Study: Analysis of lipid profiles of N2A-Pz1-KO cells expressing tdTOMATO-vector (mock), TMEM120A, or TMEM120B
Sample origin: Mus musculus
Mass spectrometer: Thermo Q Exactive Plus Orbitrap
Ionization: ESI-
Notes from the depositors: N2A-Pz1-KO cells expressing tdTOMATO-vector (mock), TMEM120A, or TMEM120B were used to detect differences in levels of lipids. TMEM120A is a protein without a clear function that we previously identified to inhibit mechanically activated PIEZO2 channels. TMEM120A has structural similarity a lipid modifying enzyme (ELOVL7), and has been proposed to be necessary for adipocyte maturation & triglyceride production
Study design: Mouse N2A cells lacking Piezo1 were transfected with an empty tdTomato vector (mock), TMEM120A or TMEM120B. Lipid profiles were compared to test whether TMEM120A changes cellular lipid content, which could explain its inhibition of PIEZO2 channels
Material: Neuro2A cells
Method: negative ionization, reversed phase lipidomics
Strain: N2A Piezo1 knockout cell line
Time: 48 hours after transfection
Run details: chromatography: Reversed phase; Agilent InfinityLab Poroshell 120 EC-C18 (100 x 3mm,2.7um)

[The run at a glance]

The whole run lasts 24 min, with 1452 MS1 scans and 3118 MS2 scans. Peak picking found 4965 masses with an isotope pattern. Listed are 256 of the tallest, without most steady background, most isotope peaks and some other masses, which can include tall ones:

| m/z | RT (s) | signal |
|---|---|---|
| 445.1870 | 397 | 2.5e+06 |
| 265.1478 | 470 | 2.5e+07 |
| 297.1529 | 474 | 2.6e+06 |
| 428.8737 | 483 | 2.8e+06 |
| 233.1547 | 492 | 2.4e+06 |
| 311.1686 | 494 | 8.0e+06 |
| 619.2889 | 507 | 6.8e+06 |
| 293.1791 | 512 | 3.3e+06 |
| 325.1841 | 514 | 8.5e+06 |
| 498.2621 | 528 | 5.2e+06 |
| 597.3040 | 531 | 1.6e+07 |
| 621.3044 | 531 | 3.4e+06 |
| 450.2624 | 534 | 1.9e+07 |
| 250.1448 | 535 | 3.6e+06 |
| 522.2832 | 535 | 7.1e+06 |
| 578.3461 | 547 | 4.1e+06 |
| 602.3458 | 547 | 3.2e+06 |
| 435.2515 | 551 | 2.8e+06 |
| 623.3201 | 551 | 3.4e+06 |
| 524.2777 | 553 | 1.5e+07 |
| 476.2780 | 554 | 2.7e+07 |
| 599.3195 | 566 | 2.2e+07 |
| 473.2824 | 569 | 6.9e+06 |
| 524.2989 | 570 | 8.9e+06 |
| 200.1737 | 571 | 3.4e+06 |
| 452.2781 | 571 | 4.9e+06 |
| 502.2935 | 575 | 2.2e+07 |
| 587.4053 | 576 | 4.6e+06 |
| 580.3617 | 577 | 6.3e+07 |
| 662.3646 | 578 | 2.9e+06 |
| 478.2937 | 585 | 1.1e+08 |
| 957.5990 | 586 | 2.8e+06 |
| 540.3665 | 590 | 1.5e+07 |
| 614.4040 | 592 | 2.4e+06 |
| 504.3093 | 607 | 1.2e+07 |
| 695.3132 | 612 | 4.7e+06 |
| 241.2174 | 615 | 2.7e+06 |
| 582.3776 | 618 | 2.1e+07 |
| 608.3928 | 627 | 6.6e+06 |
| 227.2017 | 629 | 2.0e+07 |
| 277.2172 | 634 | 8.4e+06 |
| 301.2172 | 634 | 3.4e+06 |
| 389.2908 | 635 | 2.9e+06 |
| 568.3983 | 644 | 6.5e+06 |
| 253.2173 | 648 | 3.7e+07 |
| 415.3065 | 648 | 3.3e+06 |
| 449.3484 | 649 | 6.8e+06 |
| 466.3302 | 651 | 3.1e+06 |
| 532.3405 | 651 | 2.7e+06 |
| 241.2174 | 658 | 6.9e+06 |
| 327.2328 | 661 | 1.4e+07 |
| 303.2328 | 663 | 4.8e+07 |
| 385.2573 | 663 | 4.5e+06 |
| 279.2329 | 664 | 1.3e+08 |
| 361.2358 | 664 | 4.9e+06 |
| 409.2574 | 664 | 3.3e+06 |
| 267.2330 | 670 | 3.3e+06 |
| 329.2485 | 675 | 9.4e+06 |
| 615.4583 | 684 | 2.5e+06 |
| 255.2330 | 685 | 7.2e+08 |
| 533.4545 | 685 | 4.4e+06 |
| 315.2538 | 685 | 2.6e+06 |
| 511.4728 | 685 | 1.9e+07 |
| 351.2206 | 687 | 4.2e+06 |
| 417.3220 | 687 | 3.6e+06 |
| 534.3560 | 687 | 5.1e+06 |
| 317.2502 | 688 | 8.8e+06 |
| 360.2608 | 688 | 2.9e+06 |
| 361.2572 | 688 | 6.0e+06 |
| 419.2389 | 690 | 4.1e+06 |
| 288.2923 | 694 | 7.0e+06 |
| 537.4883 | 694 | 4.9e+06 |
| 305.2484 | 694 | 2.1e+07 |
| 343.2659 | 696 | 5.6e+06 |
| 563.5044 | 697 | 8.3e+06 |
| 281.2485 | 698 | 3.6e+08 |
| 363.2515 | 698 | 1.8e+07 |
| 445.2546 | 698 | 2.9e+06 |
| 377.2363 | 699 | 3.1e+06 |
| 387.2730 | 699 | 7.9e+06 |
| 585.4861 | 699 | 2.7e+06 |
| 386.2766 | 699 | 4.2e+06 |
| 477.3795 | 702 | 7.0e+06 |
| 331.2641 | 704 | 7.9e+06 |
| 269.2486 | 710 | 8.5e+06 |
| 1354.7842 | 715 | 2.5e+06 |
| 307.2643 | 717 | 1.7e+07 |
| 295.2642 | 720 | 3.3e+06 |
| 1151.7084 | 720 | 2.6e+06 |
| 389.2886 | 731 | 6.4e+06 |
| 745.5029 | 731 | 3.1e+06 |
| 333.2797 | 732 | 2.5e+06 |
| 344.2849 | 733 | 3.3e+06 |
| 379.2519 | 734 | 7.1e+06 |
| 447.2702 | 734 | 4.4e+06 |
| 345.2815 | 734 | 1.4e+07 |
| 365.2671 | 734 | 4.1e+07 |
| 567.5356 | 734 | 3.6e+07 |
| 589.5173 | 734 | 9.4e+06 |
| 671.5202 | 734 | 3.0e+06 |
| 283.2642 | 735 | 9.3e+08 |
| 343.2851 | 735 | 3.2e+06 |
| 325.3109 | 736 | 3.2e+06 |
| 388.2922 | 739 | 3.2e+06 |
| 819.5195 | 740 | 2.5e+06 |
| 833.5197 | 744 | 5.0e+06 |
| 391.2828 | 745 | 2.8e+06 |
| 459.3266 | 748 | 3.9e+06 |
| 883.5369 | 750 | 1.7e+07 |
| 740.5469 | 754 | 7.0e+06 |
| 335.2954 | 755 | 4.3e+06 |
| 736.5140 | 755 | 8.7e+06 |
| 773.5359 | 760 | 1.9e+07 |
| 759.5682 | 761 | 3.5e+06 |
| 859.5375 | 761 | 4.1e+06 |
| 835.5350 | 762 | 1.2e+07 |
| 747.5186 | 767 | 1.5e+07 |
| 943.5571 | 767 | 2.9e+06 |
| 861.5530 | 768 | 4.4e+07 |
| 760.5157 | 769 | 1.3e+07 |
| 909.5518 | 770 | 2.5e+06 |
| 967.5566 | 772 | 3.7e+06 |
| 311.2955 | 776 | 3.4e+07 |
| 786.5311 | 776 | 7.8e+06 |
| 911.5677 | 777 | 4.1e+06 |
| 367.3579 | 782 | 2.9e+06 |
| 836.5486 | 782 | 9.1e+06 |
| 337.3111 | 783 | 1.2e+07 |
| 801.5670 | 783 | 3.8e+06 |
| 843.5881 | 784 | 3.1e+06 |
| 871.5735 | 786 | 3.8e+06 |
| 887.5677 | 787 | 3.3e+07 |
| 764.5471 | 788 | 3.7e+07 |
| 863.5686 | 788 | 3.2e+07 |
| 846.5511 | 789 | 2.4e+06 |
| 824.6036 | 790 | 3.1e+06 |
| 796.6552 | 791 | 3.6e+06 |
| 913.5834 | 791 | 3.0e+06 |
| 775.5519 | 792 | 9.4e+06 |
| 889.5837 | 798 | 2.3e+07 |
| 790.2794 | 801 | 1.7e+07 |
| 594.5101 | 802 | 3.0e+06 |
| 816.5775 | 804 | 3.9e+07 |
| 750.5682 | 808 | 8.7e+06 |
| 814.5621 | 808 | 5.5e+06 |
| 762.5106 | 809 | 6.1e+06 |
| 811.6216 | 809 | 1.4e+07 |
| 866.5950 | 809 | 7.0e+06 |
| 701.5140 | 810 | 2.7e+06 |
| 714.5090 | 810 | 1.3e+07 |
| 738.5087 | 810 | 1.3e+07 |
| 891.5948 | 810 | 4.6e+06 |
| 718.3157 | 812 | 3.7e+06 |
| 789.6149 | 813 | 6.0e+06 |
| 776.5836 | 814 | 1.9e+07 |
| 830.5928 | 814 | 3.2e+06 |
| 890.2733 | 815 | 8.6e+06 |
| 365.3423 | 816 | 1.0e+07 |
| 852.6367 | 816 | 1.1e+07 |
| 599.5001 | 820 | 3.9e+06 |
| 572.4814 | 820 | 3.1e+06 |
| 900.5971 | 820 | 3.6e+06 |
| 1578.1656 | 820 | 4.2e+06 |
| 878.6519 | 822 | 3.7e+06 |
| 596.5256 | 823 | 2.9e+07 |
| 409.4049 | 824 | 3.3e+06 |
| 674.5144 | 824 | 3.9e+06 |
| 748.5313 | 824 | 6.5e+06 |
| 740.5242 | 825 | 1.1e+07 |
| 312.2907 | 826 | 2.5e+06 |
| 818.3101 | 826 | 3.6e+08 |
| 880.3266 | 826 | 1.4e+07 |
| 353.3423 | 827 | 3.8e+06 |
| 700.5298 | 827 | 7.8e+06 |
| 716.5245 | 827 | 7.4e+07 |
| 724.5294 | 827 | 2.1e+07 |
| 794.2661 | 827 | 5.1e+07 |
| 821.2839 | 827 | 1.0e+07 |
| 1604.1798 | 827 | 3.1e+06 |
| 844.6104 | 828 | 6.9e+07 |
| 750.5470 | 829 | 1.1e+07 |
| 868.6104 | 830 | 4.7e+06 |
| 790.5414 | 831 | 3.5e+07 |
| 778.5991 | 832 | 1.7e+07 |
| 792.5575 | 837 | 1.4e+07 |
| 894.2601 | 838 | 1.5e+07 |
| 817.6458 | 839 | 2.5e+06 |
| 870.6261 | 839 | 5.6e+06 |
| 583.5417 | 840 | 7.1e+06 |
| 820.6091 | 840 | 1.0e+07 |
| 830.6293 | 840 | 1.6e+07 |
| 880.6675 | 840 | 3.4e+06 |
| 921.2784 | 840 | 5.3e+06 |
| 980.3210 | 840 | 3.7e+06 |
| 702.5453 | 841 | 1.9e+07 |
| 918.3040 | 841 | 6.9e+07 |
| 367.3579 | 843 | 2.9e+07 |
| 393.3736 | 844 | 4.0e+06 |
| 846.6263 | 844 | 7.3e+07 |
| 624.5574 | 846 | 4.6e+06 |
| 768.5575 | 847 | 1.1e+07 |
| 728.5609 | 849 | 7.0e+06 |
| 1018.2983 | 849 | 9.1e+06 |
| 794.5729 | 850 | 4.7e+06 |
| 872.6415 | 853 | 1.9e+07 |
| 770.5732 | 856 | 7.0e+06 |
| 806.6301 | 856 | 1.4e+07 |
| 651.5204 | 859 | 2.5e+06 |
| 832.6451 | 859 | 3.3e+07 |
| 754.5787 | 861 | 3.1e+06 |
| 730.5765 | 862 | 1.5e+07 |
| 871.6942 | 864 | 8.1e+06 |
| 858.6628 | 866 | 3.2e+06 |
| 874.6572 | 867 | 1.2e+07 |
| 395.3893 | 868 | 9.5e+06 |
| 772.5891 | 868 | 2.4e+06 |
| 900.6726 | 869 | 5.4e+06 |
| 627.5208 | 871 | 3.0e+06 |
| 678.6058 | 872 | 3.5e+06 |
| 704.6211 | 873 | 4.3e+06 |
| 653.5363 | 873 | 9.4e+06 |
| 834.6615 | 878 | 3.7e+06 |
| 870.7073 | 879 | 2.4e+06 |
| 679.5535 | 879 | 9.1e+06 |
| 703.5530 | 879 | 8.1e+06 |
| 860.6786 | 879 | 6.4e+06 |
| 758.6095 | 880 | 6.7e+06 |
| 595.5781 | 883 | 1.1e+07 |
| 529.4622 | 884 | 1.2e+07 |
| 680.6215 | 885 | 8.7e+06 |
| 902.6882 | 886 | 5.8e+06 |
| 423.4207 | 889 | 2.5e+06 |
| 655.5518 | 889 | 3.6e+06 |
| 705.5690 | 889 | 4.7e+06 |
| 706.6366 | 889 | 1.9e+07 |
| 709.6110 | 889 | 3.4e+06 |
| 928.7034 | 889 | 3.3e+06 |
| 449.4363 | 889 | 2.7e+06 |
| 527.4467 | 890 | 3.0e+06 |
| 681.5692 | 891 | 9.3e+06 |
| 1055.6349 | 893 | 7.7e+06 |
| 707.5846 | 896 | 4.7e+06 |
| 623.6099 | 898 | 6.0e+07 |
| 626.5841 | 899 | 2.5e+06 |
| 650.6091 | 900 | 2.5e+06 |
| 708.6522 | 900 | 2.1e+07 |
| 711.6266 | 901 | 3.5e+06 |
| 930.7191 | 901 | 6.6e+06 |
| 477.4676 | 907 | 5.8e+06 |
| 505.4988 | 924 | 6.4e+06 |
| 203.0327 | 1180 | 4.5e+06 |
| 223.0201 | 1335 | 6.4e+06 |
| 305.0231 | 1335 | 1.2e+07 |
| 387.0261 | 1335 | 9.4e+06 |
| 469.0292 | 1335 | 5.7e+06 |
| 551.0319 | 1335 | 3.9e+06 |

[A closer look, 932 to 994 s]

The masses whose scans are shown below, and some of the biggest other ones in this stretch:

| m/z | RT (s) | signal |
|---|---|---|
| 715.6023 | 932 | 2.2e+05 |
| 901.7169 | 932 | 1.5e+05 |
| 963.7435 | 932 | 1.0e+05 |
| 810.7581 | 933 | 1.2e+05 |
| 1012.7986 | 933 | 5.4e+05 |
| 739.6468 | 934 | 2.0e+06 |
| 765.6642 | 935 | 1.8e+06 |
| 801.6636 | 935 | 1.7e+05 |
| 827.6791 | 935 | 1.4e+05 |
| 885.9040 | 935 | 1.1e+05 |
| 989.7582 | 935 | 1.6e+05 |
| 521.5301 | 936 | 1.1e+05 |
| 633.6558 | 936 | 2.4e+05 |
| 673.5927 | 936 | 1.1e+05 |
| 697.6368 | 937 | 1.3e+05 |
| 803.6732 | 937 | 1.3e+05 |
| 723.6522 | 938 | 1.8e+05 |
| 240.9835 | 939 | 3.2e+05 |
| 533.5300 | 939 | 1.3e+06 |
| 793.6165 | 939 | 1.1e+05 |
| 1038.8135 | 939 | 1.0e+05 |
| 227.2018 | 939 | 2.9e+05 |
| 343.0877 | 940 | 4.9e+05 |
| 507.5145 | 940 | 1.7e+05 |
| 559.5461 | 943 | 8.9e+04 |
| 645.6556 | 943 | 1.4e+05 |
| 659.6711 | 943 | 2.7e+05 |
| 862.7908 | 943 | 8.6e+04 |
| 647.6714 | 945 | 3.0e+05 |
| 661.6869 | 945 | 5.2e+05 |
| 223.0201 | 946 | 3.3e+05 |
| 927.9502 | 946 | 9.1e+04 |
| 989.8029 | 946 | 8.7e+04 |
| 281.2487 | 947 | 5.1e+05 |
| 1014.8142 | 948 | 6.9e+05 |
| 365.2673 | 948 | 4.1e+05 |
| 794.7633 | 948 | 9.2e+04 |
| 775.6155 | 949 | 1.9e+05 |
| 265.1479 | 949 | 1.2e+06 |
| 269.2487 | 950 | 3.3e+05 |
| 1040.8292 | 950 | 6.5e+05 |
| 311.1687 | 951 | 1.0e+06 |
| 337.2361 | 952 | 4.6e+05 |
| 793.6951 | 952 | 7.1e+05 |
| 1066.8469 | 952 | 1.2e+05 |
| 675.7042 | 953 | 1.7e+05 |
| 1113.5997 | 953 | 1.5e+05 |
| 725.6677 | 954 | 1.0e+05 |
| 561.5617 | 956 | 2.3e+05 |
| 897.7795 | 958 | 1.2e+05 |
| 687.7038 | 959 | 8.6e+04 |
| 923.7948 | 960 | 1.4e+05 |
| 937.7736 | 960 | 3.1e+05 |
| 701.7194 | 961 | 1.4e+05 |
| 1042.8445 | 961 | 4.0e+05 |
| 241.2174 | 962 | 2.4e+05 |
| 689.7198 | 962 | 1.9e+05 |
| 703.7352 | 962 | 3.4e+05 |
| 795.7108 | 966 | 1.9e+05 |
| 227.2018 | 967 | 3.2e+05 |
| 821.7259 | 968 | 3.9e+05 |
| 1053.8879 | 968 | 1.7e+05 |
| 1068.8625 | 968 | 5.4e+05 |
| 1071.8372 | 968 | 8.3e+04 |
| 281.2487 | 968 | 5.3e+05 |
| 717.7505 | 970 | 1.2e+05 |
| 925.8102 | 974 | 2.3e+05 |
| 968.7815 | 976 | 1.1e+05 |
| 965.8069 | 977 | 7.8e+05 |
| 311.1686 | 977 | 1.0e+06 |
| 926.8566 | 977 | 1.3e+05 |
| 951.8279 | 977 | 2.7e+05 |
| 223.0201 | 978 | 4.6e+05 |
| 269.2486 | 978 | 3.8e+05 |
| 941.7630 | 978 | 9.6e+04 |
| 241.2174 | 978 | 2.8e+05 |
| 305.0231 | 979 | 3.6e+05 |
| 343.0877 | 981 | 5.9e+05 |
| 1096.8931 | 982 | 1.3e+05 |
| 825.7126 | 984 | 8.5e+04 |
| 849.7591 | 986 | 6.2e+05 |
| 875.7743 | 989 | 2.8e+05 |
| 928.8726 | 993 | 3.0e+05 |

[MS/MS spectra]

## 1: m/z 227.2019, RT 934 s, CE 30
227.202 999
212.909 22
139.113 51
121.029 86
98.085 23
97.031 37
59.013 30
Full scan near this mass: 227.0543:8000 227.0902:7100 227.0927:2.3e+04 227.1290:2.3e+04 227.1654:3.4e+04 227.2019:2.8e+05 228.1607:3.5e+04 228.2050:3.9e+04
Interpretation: C14H27O2-; most likely C14H28O2 as [M-H]-. No structure assigned.

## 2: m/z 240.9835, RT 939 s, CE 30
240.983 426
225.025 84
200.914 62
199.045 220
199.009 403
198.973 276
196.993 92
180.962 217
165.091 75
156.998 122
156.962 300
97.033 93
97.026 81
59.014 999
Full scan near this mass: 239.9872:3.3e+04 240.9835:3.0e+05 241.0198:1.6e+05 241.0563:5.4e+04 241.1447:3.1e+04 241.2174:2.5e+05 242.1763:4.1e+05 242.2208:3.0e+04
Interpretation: No formula scored well. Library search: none. The spectrum may be mixed.

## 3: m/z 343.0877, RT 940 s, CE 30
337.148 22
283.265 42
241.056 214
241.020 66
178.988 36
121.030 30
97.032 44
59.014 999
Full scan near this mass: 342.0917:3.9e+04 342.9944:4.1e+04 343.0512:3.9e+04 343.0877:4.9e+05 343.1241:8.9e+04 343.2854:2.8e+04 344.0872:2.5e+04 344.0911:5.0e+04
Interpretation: Tentative formulas, best first: C11H19O12- 0.59. Top candidate: [M-H]- of C11H20O12. Assuming C11H19O12-: assigned product ions: 241.056 C7H13O9-, 241.020 C6H9O10-, 59.014 C2H3O2-. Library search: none.

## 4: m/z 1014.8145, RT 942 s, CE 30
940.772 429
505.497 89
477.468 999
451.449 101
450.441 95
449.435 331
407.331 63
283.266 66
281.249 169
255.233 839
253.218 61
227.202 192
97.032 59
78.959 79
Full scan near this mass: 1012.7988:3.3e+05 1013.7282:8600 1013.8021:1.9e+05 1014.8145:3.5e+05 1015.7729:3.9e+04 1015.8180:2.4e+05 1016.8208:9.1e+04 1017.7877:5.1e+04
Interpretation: Tentative composition C58H113NO10P-. Confidence 0.68.
Peak formulas, by exact mass:
78.959 O3P-
227.202 C14H27O2-
253.218 C16H29O2-
255.233 C16H31O2-
281.249 C18H33O2-
283.266 C18H35O2-
449.435 C30H57O2-
451.449 C30H59O2-
477.468 C32H61O2-
505.497 C34H65O2-
940.772 C55H107NO8P- (loss of C3H6O2)

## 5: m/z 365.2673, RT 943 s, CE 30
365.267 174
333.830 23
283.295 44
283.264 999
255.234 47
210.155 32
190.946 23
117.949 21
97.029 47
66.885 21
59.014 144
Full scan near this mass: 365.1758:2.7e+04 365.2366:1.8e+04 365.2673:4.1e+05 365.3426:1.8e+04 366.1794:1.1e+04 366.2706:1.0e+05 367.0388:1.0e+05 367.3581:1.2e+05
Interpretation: Low-mass fragments fit 59.014 C2H3O2-. Tentative formulas, best first: C20H36F3O2- 0.18. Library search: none.

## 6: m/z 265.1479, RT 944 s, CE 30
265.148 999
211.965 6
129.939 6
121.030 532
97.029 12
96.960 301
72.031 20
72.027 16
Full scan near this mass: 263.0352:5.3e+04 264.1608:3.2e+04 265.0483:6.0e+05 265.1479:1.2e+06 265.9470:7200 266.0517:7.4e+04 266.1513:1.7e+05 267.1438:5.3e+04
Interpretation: Ion formula C12H25O4S-; adduct and structure open.

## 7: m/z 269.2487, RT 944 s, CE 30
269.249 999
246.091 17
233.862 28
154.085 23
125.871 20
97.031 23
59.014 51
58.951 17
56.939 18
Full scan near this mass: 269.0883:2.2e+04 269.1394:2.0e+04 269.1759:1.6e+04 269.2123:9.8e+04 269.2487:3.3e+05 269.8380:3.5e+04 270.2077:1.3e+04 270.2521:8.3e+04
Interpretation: Tentative composition C17H33O2-. A better scan would help confirm this.

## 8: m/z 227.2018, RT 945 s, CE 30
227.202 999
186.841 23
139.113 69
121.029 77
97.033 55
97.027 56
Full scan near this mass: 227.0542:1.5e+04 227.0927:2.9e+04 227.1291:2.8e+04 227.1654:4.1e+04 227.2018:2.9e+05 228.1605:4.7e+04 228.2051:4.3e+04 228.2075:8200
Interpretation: Ion formula C14H27O2-; adduct and structure open.

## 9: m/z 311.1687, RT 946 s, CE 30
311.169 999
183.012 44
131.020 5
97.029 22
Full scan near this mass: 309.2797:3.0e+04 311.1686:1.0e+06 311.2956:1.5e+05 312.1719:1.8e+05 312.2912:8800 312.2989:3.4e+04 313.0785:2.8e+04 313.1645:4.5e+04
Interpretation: Tentatively C11-LAS, CCCCCCC(CCCC)c1ccc(S(=O)(=O)O)cc1 or a related isomer (C17H28O3S, [M-H]-). Confidence 0.53.
Possible structures for C17H28O3S [M-H]- (probability):
0.23 C11-LAS, CCCCCCC(CCCC)c1ccc(S(=O)(=O)O)cc1
0.04 4-undecan-3-ylbenzenesulfonic acid, CCCCCCCCC(CC)c1ccc(S(=O)(=O)O)cc1
0.73 not listed
Peak formulas, by exact mass:
97.029 C5H5O2-
183.012 C8H7O3S-
311.169 C17H27O3S- precursor

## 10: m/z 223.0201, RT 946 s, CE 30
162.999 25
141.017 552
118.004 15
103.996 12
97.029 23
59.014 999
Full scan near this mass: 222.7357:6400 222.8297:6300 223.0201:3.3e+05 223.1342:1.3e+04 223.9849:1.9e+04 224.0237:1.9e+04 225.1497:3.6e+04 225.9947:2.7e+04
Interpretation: Reads as salt cluster ion (C6H9O6Na2-). Confidence 0.97.

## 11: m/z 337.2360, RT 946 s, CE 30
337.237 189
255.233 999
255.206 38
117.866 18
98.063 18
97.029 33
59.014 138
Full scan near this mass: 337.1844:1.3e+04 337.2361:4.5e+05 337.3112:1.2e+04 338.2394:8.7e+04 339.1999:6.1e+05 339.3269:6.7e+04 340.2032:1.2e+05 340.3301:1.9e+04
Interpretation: Tentative composition C18H34NaO4-. Another ion of the same compound would help confirm this. Confidence 0.62.
Peak formulas, by exact mass:
59.014 C2H3O2-
255.233 C16H31O2- (loss of C2H3NaO2)
337.237 C18H34NaO4- precursor

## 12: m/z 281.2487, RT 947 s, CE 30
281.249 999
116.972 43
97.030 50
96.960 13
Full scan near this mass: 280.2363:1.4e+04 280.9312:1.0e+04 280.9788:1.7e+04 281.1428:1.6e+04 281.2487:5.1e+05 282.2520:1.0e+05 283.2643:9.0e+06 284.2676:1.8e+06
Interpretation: Tentative composition C18H33O2-.

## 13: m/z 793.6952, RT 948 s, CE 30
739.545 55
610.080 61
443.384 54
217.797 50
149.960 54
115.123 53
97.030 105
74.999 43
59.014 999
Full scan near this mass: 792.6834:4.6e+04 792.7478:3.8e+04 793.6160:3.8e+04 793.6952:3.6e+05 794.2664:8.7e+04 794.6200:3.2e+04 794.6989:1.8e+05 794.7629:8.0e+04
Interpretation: Low-mass fragments fit 115.123 C6H15N2-, 97.030 C5H5O2-, 59.014 C2H3O2-. No formula scored well. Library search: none.

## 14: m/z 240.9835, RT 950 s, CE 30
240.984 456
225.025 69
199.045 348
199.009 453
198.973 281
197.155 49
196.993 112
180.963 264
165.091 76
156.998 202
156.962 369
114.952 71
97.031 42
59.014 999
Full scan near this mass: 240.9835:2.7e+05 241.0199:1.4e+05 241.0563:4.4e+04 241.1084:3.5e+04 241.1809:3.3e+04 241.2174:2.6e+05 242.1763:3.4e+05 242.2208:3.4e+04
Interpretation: No formula scored well. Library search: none. The spectrum may be mixed.

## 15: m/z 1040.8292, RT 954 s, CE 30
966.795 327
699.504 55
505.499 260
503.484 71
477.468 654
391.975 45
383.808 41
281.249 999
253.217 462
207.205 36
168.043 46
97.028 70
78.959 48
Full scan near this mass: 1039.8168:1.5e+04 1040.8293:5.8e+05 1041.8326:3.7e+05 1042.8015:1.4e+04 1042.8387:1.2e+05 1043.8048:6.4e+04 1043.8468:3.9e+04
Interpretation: C60H115NO10P-; most likely C58H112NO8P as [M+CH3COO]-. No structure assigned. Confidence 0.93.
Peak formulas, by exact mass:
78.959 O3P-
168.043 C4H11NO4P-
253.217 C16H29O2-
281.249 C18H33O2-
477.468 C32H61O2-
503.484 C34H63O2-
505.499 C34H65O2-

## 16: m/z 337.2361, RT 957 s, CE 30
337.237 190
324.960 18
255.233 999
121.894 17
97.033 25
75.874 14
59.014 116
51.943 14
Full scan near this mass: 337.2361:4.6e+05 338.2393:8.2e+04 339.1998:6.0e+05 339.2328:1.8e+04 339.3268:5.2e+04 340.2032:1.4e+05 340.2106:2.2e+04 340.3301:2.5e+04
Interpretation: Tentative composition C18H34NaO4-. Another ion of the same compound would help confirm this. Confidence 0.77.
Peak formulas, by exact mass:
59.014 C2H3O2-
255.233 C16H31O2- (loss of C2H3NaO2)
337.237 C18H34NaO4- precursor

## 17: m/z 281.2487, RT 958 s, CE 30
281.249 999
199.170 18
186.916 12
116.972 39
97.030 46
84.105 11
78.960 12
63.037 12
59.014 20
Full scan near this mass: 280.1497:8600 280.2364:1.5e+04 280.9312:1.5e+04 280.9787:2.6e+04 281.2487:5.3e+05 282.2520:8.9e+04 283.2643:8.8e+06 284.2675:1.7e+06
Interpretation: Ion formula C18H33O2-; adduct and structure open. Possibly formed in the source.

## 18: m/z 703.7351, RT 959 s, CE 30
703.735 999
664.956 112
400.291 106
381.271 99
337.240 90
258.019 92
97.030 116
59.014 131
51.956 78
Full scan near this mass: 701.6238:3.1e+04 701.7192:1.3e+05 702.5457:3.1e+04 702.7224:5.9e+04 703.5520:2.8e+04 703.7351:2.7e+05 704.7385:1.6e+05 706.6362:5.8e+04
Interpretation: Tentative composition C48H95O2-.

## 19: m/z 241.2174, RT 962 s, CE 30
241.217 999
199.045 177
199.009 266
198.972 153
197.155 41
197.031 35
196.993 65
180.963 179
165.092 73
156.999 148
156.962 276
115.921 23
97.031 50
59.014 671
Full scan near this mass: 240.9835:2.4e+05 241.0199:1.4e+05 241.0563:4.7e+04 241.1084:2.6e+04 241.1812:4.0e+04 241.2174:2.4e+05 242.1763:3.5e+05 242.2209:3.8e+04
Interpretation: C15H29O2-; most likely C15H30O2 as [M-H]-. No structure assigned. The spectrum may be mixed.

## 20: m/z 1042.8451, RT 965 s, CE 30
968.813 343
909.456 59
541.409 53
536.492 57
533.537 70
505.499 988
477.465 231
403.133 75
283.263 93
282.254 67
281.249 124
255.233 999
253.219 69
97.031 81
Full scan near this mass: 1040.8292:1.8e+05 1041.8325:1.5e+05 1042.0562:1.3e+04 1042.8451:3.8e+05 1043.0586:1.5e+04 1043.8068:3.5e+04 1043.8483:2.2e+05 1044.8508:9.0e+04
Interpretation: C60H117NO10P-; most likely C58H114NO8P as [M+CH3COO]-. No structure assigned. Confidence 0.90.
Peak formulas, by exact mass:
253.219 C16H29O2-
255.233 C16H31O2-
281.249 C18H33O2-
283.263 C18H35O2-
477.465 C32H61O2-
505.499 C34H65O2-

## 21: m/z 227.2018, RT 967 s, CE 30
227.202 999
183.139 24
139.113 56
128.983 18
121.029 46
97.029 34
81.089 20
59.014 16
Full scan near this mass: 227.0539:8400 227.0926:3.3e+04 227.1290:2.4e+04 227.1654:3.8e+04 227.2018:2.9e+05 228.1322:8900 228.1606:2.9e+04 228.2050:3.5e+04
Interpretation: C14H27O2-; most likely C14H28O2 as [M-H]-. No structure assigned.

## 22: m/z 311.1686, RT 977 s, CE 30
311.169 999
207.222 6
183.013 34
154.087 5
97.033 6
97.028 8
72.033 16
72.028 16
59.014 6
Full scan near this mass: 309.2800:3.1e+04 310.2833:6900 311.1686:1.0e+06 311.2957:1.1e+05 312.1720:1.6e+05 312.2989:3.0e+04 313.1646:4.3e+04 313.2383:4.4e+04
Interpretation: C17H27O3S-; most likely C17H28O3S as [M-H]-. No structure assigned.

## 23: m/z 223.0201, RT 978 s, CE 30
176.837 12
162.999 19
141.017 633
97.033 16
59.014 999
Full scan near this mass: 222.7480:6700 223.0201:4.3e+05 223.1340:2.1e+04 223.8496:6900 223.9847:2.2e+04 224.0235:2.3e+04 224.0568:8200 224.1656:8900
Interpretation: Reads as salt cluster ion (C6H9O6Na2-). Confidence 0.97.

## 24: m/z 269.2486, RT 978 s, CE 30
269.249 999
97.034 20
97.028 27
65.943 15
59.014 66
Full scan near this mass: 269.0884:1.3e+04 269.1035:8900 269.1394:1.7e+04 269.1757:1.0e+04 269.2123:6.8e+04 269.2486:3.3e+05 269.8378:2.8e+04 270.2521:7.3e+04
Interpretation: Tentative composition C17H33O2-. Confidence 0.81.
Possible structures for C17H34O2 [M-H]- (probability):
0.11 Pentadecyl acetate, CCCCCCCCCCCCCCCOC(C)=O
0.04 pentadecan-7-yl acetate, CCCCCCCCC(CCCCCC)OC(C)=O
0.03 4-Acetoxypentadecane, CCCCCCCCCCCC(CCC)OC(C)=O
0.82 not listed
Peak formulas, by exact mass:
59.014 C2H3O2-
269.249 C17H33O2- precursor

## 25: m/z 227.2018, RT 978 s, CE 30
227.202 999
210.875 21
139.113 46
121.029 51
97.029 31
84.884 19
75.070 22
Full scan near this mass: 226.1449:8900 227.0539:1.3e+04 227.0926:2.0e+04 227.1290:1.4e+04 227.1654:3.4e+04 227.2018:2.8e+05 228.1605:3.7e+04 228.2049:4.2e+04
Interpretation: C14H27O2-; most likely C14H28O2 as [M-H]-. No structure assigned.

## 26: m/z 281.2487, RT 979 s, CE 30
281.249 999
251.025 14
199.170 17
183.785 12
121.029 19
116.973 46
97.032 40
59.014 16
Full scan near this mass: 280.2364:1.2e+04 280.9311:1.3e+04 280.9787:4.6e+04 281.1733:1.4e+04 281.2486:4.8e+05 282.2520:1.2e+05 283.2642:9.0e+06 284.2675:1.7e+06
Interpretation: Tentative composition C18H33O2-.

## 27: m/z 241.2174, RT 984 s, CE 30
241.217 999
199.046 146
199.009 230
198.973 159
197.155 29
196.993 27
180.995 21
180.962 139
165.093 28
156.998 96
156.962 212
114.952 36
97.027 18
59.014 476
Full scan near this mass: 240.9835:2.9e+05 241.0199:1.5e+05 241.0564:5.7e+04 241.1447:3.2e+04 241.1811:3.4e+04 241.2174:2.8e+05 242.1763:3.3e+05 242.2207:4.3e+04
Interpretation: C15H29O2-; most likely C15H30O2 as [M-H]-. No structure assigned. The spectrum may be mixed.

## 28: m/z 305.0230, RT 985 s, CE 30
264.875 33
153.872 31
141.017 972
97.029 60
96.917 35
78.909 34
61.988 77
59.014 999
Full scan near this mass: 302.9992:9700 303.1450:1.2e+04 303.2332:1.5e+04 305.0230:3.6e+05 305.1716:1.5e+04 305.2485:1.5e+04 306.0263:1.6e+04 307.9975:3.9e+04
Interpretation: Reads as salt cluster ion (C8H12O8Na3-). Confidence 0.96.

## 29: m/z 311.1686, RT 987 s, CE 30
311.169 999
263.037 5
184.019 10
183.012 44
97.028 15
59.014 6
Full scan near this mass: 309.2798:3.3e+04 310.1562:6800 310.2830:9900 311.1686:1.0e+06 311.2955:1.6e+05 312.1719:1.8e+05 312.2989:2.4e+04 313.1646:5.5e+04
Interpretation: Tentative composition C17H27O3S-. Confidence 0.64.
Possible structures for C17H28O3S [M-H]- (probability):
0.23 4-undecan-3-ylbenzenesulfonic acid, CCCCCCCCC(CC)c1ccc(S(=O)(=O)O)cc1
0.09 4-undecylbenzenesulfonic acid, CCCCCCCCCCCc1ccc(S(=O)(=O)O)cc1
0.03 C11-LAS, CCCCCCC(CCCC)c1ccc(S(=O)(=O)O)cc1
0.65 not listed
Peak formulas, by exact mass:
59.014 C2H3O2-
183.012 C8H7O3S-
184.019 C8H8O3S-•
311.169 C17H27O3S- precursor

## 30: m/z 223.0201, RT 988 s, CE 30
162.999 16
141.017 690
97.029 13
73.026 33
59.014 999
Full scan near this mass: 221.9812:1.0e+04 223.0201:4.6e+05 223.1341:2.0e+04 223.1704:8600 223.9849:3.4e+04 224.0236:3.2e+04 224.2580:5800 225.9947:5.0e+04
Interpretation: Reads as salt cluster ion (C6H9O6Na2-). Confidence 0.97.

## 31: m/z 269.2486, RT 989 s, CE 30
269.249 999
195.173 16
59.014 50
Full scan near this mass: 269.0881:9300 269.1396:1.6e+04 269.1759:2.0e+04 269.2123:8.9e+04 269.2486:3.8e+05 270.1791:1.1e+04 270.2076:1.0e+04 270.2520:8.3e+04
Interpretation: Tentative composition C17H33O2-. A better scan would help confirm this. Confidence 0.82.
Peak formulas, by exact mass:
59.014 C2H3O2-
269.249 C17H33O2- precursor

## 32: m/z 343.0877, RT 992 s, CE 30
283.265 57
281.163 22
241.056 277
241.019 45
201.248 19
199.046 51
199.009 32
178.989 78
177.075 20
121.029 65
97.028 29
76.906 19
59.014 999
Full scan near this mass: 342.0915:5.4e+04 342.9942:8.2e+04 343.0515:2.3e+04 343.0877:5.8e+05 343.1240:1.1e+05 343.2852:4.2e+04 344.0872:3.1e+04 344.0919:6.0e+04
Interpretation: Tentative formulas, best first: C11H19O12- 0.64; C16H15N4O3S- 0.33. Top candidate: [M-H]- of C11H20O12. Assuming C11H19O12-: fragment formulas: 241.056 C7H13O9-, 241.019 C6H9O10-, 199.046 C5H11O8-, 121.029 C7H5O2-, 59.014 C2H3O2-. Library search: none.

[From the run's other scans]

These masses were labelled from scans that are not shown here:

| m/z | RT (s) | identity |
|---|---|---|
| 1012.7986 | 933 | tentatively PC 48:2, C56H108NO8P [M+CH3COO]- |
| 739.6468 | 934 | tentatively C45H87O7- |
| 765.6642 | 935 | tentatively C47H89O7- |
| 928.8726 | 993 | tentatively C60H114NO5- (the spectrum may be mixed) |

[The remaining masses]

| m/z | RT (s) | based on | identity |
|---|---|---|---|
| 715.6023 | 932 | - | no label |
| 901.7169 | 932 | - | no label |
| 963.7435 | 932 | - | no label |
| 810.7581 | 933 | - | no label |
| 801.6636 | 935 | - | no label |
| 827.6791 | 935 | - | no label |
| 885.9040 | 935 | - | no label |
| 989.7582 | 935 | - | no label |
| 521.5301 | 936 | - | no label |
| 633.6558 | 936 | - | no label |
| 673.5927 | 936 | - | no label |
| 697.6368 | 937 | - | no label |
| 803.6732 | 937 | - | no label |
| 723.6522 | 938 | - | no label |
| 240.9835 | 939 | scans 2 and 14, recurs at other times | no label (perhaps background, or a peak's tail) |
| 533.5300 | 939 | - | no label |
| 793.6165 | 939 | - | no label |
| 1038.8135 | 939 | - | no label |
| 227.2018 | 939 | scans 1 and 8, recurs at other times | probably C14H28O2 [M-H]- (perhaps background, or a peak's tail) |
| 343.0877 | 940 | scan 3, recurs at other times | no label (perhaps background, or a peak's tail) |
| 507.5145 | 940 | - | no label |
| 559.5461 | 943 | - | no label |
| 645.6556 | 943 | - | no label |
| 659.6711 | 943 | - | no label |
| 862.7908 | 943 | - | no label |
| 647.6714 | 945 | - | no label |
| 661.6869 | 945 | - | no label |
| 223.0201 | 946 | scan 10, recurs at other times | probably a salt cluster ion (perhaps background, or a peak's tail) |
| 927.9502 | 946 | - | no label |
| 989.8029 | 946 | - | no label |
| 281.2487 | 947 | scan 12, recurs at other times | tentatively C18H33O2- (perhaps background, or a peak's tail) |
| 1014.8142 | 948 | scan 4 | tentatively C58H113NO10P- |
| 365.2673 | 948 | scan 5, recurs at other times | no label (perhaps background, or a peak's tail) |
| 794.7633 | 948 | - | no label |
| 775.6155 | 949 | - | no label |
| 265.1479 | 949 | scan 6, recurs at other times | probably C12H25O4S- (perhaps background, or a peak's tail) |
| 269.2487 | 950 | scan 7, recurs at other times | tentatively C17H33O2- (perhaps background, or a peak's tail) |
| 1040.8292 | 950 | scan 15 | probably C58H112NO8P [M+CH3COO]- |
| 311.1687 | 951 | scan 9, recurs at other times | tentatively C11-LAS or an isomer, C17H28O3S [M-H]-, usually a lab contaminant (perhaps background, or a peak's tail) |
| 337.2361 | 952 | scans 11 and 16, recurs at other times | tentatively C18H34NaO4- (perhaps background, or a peak's tail) |
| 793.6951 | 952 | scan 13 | no label |
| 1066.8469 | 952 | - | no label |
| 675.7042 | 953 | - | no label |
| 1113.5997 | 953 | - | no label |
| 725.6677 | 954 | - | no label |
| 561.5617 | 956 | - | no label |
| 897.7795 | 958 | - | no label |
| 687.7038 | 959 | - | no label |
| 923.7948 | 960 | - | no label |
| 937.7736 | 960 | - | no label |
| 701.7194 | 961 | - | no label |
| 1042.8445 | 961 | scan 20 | probably C58H114NO8P [M+CH3COO]- |
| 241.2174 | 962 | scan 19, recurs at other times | probably C15H30O2 [M-H]- (the spectrum may be mixed) (perhaps background, or a peak's tail) |
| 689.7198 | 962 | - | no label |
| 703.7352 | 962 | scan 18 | tentatively C48H95O2- |
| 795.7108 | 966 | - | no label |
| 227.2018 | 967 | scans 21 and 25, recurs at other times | probably C14H28O2 [M-H]- (perhaps background, or a peak's tail) |
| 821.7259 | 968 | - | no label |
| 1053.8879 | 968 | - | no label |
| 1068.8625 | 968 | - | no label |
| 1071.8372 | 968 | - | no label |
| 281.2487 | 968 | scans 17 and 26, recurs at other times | probably C18H33O2- (perhaps background, or a peak's tail) |
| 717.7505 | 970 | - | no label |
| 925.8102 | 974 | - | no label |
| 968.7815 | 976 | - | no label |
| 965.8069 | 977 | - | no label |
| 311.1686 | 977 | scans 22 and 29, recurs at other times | probably C17H28O3S [M-H]- (perhaps background, or a peak's tail) |
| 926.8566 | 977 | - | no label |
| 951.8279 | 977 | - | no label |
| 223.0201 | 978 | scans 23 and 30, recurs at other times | probably a salt cluster ion (perhaps background, or a peak's tail) |
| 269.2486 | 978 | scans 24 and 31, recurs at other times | tentatively C17H33O2- (perhaps background, or a peak's tail) |
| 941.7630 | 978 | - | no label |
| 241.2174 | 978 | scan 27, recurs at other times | probably C15H30O2 [M-H]- (the spectrum may be mixed) (perhaps background, or a peak's tail) |
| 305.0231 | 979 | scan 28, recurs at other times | probably a salt cluster ion (perhaps background, or a peak's tail) |
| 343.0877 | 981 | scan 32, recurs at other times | no label (perhaps background, or a peak's tail) |
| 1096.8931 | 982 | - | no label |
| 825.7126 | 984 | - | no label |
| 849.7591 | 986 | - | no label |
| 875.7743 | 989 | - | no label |